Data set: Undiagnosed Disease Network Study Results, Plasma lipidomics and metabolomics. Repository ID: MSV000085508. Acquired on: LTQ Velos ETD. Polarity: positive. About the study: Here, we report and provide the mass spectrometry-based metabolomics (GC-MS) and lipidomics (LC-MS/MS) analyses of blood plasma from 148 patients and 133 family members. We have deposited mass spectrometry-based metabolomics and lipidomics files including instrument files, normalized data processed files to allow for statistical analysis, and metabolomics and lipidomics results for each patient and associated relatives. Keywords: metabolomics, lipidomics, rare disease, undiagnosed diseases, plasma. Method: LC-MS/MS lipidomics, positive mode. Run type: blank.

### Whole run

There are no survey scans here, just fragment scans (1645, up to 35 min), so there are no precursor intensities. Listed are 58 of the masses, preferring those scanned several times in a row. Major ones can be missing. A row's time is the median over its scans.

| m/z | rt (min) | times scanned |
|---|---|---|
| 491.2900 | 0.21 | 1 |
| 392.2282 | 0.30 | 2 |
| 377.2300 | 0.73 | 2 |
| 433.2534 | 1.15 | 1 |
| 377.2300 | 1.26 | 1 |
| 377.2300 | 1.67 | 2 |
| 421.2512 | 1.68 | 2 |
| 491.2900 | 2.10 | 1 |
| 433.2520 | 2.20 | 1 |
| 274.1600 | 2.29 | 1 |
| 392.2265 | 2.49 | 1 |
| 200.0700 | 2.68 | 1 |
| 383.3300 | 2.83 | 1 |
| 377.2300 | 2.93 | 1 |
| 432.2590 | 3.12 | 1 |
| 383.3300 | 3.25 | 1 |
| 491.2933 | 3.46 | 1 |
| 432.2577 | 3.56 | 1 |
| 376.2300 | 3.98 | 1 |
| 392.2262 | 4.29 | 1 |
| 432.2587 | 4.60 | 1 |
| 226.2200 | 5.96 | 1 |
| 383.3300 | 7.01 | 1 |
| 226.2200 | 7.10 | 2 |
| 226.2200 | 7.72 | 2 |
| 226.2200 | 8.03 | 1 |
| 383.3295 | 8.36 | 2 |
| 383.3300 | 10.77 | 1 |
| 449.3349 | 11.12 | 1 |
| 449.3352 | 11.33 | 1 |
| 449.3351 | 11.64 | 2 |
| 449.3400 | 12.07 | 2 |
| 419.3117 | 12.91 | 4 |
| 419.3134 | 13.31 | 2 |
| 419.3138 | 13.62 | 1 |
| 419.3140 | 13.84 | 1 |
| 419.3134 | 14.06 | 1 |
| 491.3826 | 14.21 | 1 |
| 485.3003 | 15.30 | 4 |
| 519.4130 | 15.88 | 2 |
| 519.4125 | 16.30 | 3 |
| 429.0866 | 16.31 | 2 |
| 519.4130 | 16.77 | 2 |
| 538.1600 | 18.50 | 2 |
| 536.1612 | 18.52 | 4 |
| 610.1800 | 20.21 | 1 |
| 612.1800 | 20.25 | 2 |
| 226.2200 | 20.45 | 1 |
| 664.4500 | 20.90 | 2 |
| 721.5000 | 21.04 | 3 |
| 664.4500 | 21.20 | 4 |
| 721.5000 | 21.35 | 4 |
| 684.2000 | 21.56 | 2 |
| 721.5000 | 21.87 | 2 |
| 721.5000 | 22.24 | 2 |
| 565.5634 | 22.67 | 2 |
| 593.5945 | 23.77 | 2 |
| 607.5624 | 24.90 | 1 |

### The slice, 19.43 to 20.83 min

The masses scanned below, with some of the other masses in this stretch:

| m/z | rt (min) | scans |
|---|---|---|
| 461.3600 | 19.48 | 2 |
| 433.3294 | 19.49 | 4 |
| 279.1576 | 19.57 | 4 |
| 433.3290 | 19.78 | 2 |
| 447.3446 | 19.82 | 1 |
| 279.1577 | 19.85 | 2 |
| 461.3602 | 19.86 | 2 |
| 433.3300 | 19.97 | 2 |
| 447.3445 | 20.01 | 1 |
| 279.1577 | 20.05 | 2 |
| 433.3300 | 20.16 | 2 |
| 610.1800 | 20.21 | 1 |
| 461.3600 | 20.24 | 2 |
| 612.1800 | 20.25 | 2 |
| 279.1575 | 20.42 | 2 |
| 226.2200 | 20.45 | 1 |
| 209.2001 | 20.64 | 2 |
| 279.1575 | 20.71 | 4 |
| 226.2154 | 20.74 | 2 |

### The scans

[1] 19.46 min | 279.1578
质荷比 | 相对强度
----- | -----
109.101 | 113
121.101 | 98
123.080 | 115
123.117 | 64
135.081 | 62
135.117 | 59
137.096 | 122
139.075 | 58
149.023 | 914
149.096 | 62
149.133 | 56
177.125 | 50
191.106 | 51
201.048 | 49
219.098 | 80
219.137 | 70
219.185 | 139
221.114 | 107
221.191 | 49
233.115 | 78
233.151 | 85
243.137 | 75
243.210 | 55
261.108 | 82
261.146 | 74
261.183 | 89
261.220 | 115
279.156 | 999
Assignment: C16H23O4+; most likely C16H22O4 as [M+H]+. No structure assigned.
Peak assignments:
- 109.101 = C8H13+
- 121.101 = C9H13+
- 123.080 = C8H11O+
- 123.117 = C9H15+
- 135.081 = C9H11O+
- 135.117 = C10H15+
- 137.096 = C9H13O+
- 139.075 = C8H11O2+
- 149.023 = C8H5O3+
- 149.096 = C10H13O+
- 149.133 = C11H17+
- 191.106 = C12H15O2+ (loss of C4H8O2)
- 219.137 = C14H19O2+ (loss of C2H4O2)
- 243.137 = C16H19O2+ (loss of 2 H2O)
- 279.156 = C16H23O4+ precursor
Possible structures for C16H22O4 [M+H]+ (probability):
- Dibutyl phthalate, CCCCOC(=O)c1ccccc1C(=O)OCCCC (0.16)
- Octyl hydrogen phthalate, CCCCCCCCOC(=O)c1ccccc1C(=O)O (0.12)
- Diisobutyl phthalate, CC(C)COC(=O)c1ccccc1C(=O)OCC(C)C (0.04)
- something else (0.68)

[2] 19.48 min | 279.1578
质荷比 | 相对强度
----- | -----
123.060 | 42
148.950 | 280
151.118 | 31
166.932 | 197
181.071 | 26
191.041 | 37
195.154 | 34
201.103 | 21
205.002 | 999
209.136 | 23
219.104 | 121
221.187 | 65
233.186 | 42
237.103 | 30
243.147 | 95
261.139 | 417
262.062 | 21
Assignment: The ion is C16H23O4+. A better scan would help confirm this. Much of the strong signal is not assigned to this ion.

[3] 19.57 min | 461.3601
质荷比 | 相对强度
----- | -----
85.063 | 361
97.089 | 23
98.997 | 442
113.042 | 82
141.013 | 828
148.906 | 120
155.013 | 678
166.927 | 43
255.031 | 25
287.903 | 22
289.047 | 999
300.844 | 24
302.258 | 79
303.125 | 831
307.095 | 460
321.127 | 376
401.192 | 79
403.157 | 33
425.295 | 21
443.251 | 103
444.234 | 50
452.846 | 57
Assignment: Best ion formula, uncertain: C29H49O4+. A better scan would help confirm this. Much of the strong signal is not assigned to this ion.

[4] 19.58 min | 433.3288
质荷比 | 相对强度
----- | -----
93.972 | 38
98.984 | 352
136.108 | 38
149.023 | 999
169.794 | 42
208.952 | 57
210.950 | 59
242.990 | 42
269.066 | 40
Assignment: Best ion formula, uncertain: C27H45O4+.
Peak assignments:
- 149.023 = C8H5O3+
Possible structures for C27H44O4 [M+H]+ (probability):
- 2-O-decyl 1-O-nonyl benzene-1,2-dicarboxylate, CCCCCCCCCCOC(=O)c1ccccc1C(=O)OCCCCCCCCC (0.16)
- something else (0.84)

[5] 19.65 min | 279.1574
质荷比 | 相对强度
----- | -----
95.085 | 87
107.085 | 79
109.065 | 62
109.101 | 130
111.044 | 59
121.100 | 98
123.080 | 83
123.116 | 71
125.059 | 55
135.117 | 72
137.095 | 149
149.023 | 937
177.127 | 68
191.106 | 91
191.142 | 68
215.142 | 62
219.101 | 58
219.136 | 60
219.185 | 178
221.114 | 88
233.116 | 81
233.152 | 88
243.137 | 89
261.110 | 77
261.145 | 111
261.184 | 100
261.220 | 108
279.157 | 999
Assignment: C16H23O4+; most likely C16H22O4 as [M+H]+. No structure assigned.
Peak assignments:
- 95.085 = C7H11+
- 107.085 = C8H11+
- 109.065 = C7H9O+
- 109.101 = C8H13+
- 111.044 = C6H7O2+
- 121.100 = C9H13+
- 123.080 = C8H11O+
- 123.116 = C9H15+
- 125.059 = C7H9O2+
- 135.117 = C10H15+
- 137.095 = C9H13O+
- 149.023 = C8H5O3+
- 177.127 = C12H17O+
- 191.106 = C12H15O2+ (loss of C4H8O2)
- 191.142 = C13H19O+ (loss of C3H4O3)
- 215.142 = C15H19O+ (loss of CH2O2 + H2O)
- 219.101 = C13H15O3+ (loss of C3H8O)
- 233.116 = C14H17O3+ (loss of C2H6O)
- 233.152 = C15H21O2+ (loss of CH2O2)
- 243.137 = C16H19O2+ (loss of 2 H2O)
- 279.157 = C16H23O4+ precursor
Possible structures for C16H22O4 [M+H]+ (probability):
- Dibutyl phthalate, CCCCOC(=O)c1ccccc1C(=O)OCCCC (0.16)
- Octyl hydrogen phthalate, CCCCCCCCOC(=O)c1ccccc1C(=O)O (0.06)
- something else (0.78)

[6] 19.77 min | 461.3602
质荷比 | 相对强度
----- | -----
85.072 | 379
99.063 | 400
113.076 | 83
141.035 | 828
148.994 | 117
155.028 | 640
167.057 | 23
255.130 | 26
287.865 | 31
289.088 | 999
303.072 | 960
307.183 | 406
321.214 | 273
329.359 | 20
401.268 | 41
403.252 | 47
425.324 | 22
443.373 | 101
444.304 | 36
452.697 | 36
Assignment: Best ion formula, uncertain: C29H49O4+. A better scan would help confirm this. Much of the strong signal is not assigned to this ion.

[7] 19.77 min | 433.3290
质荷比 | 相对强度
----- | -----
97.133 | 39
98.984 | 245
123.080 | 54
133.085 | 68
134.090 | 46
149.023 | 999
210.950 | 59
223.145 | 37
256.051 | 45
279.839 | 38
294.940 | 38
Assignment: Best ion formula, uncertain: C27H45O4+.
Peak assignments:
- 123.080 = C8H11O+
- 149.023 = C8H5O3+
Possible structures for C27H44O4 [M+H]+ (probability):
- 2-O-decyl 1-O-nonyl benzene-1,2-dicarboxylate, CCCCCCCCCCOC(=O)c1ccccc1C(=O)OCCCCCCCCC (0.16)
- something else (0.84)

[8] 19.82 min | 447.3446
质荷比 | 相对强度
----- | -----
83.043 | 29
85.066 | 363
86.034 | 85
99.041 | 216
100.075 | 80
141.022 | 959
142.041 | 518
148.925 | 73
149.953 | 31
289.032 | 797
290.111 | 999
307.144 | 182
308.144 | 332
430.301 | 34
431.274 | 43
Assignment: Best ion formula, uncertain: C28H47O4+. A better scan would help confirm this. Much of the strong signal is not assigned to this ion.

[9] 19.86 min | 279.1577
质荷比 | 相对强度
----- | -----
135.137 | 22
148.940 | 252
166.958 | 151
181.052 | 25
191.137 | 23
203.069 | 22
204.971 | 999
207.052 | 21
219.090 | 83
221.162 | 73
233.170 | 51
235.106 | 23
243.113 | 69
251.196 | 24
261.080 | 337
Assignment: The ion is C16H23O4+. A better scan would help confirm this. Much of the strong signal is not assigned to this ion.

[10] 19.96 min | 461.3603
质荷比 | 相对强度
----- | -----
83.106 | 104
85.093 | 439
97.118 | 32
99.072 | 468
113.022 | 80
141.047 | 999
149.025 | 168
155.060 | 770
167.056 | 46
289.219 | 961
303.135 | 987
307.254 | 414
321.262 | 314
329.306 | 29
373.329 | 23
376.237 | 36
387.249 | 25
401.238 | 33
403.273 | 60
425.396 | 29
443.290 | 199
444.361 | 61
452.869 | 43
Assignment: Best ion formula, uncertain: C29H49O4+. A better scan would help confirm this. Much of the strong signal is not assigned to this ion.

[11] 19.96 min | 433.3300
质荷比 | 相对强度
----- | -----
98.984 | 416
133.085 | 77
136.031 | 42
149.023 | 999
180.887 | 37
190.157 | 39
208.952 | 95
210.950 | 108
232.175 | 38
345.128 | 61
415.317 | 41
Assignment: Best ion formula, uncertain: C27H45O4+.
Peak assignments:
- 149.023 = C8H5O3+
Possible structures for C27H44O4 [M+H]+ (probability):
- 2-O-decyl 1-O-nonyl benzene-1,2-dicarboxylate, CCCCCCCCCCOC(=O)c1ccccc1C(=O)OCCCCCCCCC (0.16)
- something else (0.84)

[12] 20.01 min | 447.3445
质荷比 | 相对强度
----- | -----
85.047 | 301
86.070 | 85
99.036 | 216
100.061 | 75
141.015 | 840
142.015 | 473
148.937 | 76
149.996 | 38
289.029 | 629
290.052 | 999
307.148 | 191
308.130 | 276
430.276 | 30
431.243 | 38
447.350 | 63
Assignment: Best ion formula, uncertain: C28H47O4+. A better scan would help confirm this. Much of the strong signal is not assigned to this ion.

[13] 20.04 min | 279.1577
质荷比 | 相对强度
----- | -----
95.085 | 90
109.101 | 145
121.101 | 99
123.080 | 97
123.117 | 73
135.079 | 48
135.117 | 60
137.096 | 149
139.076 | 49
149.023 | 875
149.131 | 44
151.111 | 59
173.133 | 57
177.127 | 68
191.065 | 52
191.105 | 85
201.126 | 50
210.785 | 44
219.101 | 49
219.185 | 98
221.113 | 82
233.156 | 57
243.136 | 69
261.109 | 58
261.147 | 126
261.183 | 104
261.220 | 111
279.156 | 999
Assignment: C16H23O4+; most likely C16H22O4 as [M+H]+. No structure assigned.
Peak assignments:
- 95.085 = C7H11+
- 109.101 = C8H13+
- 121.101 = C9H13+
- 123.080 = C8H11O+
- 123.117 = C9H15+
- 135.117 = C10H15+
- 137.096 = C9H13O+
- 139.076 = C8H11O2+
- 149.023 = C8H5O3+
- 149.131 = C11H17+
- 151.111 = C10H15O+
- 173.133 = C13H17+
- 177.127 = C12H17O+
- 201.126 = C14H17O+ (loss of C2H6O3)
- 219.101 = C13H15O3+ (loss of C3H8O)
- 243.136 = C16H19O2+ (loss of 2 H2O)
- 261.147 = C16H21O3+ (loss of H2O)
- 279.156 = C16H23O4+ precursor
Possible structures for C16H22O4 [M+H]+ (probability):
- Dibutyl phthalate, CCCCOC(=O)c1ccccc1C(=O)OCCCC (0.16)
- Octyl hydrogen phthalate, CCCCCCCCOC(=O)c1ccccc1C(=O)O (0.04)
- bis(prop-1-ynyl) decanedioate, CC#COC(=O)CCCCCCCCC(=O)OC#CC (0.03)
- something else (0.77)

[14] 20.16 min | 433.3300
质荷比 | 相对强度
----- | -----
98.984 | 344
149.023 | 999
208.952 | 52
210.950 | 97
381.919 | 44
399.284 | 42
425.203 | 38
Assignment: Best ion formula, uncertain: C27H45O4+.
Peak assignments:
- 149.023 = C8H5O3+
Possible structures for C27H44O4 [M+H]+ (probability):
- 2-O-decyl 1-O-nonyl benzene-1,2-dicarboxylate, CCCCCCCCCCOC(=O)c1ccccc1C(=O)OCCCCCCCCC (0.16)
- something else (0.84)

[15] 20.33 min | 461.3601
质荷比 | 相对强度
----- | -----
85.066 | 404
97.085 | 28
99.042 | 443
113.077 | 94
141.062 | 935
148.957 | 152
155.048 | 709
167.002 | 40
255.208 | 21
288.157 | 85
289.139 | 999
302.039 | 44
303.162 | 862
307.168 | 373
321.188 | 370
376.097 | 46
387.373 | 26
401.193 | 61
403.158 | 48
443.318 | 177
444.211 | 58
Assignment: Best ion formula, uncertain: C29H49O4+. A better scan would help confirm this. Much of the strong signal is not assigned to this ion.

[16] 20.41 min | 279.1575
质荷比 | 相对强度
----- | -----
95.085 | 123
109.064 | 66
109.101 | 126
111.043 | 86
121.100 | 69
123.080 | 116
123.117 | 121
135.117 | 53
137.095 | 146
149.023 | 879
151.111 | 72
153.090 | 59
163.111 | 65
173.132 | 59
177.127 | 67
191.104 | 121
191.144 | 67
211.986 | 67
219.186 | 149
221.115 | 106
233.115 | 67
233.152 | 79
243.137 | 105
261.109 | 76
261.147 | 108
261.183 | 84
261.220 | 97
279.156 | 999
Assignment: C16H23O4+; most likely C16H22O4 as [M+H]+. No structure assigned.
Peak assignments:
- 95.085 = C7H11+
- 109.064 = C7H9O+
- 109.101 = C8H13+
- 111.043 = C6H7O2+
- 121.100 = C9H13+
- 123.080 = C8H11O+
- 123.117 = C9H15+
- 135.117 = C10H15+
- 137.095 = C9H13O+
- 149.023 = C8H5O3+
- 151.111 = C10H15O+
- 153.090 = C9H13O2+
- 163.111 = C11H15O+
- 173.132 = C13H17+
- 177.127 = C12H17O+
- 191.144 = C13H19O+ (loss of C3H4O3)
- 233.152 = C15H21O2+ (loss of CH2O2)
- 243.137 = C16H19O2+ (loss of 2 H2O)
- 261.147 = C16H21O3+ (loss of H2O)
- 279.156 = C16H23O4+ precursor
Possible structures for C16H22O4 [M+H]+ (probability):
- Dibutyl phthalate, CCCCOC(=O)c1ccccc1C(=O)OCCCC (0.16)
- Octyl hydrogen phthalate, CCCCCCCCOC(=O)c1ccccc1C(=O)O (0.07)
- Dibutyl terephthalate, CCCCOC(=O)c1ccc(C(=O)OCCCC)cc1 (0.06)
- Diisobutyl phthalate, CC(C)COC(=O)c1ccccc1C(=O)OCC(C)C (0.04)
- something else (0.67)

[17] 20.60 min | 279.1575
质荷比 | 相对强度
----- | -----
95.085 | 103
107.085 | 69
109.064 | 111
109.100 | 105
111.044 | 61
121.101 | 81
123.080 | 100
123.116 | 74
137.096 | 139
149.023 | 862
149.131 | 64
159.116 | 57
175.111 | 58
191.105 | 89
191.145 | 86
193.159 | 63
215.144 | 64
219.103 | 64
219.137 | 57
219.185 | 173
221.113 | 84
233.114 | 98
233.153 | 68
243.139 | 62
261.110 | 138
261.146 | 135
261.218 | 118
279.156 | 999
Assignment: C16H23O4+; most likely C16H22O4 as [M+H]+. No structure assigned.
Peak assignments:
- 95.085 = C7H11+
- 107.085 = C8H11+
- 109.064 = C7H9O+
- 109.100 = C8H13+
- 111.044 = C6H7O2+
- 121.101 = C9H13+
- 123.080 = C8H11O+
- 123.116 = C9H15+
- 137.096 = C9H13O+
- 149.023 = C8H5O3+
- 149.131 = C11H17+
- 159.116 = C12H15+
- 175.111 = C12H15O+
- 193.159 = C13H21O+ (loss of C3H2O3)
- 215.144 = C15H19O+ (loss of CH2O2 + H2O)
- 219.103 = C13H15O3+ (loss of C3H8O)
- 219.137 = C14H19O2+ (loss of C2H4O2)
- 233.153 = C15H21O2+ (loss of CH2O2)
- 243.139 = C16H19O2+ (loss of 2 H2O)
- 279.156 = C16H23O4+ precursor
Possible structures for C16H22O4 [M+H]+ (probability):
- Dibutyl phthalate, CCCCOC(=O)c1ccccc1C(=O)OCCCC (0.16)
- Octyl hydrogen phthalate, CCCCCCCCOC(=O)c1ccccc1C(=O)O (0.08)
- Diisobutyl phthalate, CC(C)COC(=O)c1ccccc1C(=O)OCC(C)C (0.03)
- something else (0.73)

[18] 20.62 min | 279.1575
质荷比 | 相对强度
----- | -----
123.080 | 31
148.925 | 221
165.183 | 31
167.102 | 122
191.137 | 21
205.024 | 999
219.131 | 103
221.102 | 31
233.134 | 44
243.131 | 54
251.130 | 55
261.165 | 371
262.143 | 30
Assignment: The ion is C16H23O4+. A better scan would help confirm this. Much of the strong signal is not assigned to this ion.

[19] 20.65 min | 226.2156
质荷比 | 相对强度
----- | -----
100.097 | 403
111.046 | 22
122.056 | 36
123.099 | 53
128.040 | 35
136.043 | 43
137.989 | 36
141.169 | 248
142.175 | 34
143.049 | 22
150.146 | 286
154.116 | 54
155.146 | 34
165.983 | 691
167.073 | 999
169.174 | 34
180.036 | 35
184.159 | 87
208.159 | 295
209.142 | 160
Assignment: Best ion formula, uncertain: C14H28NO+. A better scan would help confirm this. Much of the strong signal is not assigned to this ion.

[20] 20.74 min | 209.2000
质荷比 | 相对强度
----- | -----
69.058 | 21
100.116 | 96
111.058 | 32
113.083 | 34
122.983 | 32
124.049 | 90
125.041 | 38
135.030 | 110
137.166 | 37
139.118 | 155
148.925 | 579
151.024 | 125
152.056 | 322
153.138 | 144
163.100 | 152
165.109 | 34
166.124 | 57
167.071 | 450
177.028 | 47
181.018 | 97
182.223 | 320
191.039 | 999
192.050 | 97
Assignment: Neutral losses: C4H8 to 153.138. Fragments with one fitting formula: 153.138 C9H17N2+.

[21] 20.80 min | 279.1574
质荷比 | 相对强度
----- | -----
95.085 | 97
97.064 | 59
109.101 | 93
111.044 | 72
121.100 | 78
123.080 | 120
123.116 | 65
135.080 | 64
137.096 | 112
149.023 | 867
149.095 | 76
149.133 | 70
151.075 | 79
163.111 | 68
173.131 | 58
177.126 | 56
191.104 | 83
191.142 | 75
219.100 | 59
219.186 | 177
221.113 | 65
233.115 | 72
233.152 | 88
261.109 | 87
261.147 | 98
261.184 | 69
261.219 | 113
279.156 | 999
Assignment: C16H23O4+; most likely C16H22O4 as [M+H]+. No structure assigned.
Peak assignments:
- 95.085 = C7H11+
- 97.064 = C6H9O+
- 109.101 = C8H13+
- 111.044 = C6H7O2+
- 121.100 = C9H13+
- 123.080 = C8H11O+
- 123.116 = C9H15+
- 135.080 = C9H11O+
- 137.096 = C9H13O+
- 149.023 = C8H5O3+
- 149.095 = C10H13O+
- 149.133 = C11H17+
- 151.075 = C9H11O2+
- 163.111 = C11H15O+
- 173.131 = C13H17+
- 177.126 = C12H17O+
- 191.142 = C13H19O+ (loss of C3H4O3)
- 233.115 = C14H17O3+ (loss of C2H6O)
- 233.152 = C15H21O2+ (loss of CH2O2)
- 261.147 = C16H21O3+ (loss of H2O)
- 279.156 = C16H23O4+ precursor
Possible structures for C16H22O4 [M+H]+ (probability):
- Dibutyl phthalate, CCCCOC(=O)c1ccccc1C(=O)OCCCC (0.16)
- Octyl hydrogen phthalate, CCCCCCCCOC(=O)c1ccccc1C(=O)O (0.06)
- bis(prop-1-ynyl) decanedioate, CC#COC(=O)CCCCCCCCC(=O)OC#CC (0.04)
- something else (0.74)

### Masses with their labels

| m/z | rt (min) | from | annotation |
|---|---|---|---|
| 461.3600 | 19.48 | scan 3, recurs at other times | tentatively C29H49O4+ (the spectrum may be mixed) (perhaps background, or a peak's tail) |
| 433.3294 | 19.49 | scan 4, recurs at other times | tentatively C27H45O4+ (perhaps background, or a peak's tail) |
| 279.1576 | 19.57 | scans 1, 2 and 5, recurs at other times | probably C16H22O4 [M+H]+ (perhaps background, or a peak's tail) |
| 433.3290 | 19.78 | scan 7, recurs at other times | tentatively C27H45O4+ (perhaps background, or a peak's tail) |
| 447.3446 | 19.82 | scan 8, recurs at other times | tentatively C28H47O4+ (the spectrum may be mixed) (perhaps background, or a peak's tail) |
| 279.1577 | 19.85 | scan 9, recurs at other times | probably C16H23O4+ (the spectrum may be mixed) (perhaps background, or a peak's tail) |
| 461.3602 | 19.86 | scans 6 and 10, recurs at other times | tentatively C29H49O4+ (the spectrum may be mixed) (perhaps background, or a peak's tail) |
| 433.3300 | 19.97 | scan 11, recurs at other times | tentatively C27H45O4+ (perhaps background, or a peak's tail) |
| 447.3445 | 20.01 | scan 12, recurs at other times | tentatively C28H47O4+ (the spectrum may be mixed) (perhaps background, or a peak's tail) |
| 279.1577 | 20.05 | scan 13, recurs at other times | probably C16H22O4 [M+H]+ (perhaps background, or a peak's tail) |
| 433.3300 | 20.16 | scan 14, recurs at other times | tentatively C27H45O4+ (perhaps background, or a peak's tail) |
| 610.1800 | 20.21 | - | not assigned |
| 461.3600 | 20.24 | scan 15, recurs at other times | tentatively C29H49O4+ (the spectrum may be mixed) (perhaps background, or a peak's tail) |
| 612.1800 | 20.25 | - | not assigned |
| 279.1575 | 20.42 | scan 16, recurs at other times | probably C16H22O4 [M+H]+ (perhaps background, or a peak's tail) |
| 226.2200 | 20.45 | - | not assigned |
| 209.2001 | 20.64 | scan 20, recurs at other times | not assigned (perhaps background, or a peak's tail) |
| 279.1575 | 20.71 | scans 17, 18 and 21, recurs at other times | probably C16H22O4 [M+H]+ (perhaps background, or a peak's tail) |
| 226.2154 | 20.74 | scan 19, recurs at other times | tentatively C14H28NO+ (the spectrum may be mixed) (perhaps background, or a peak's tail) |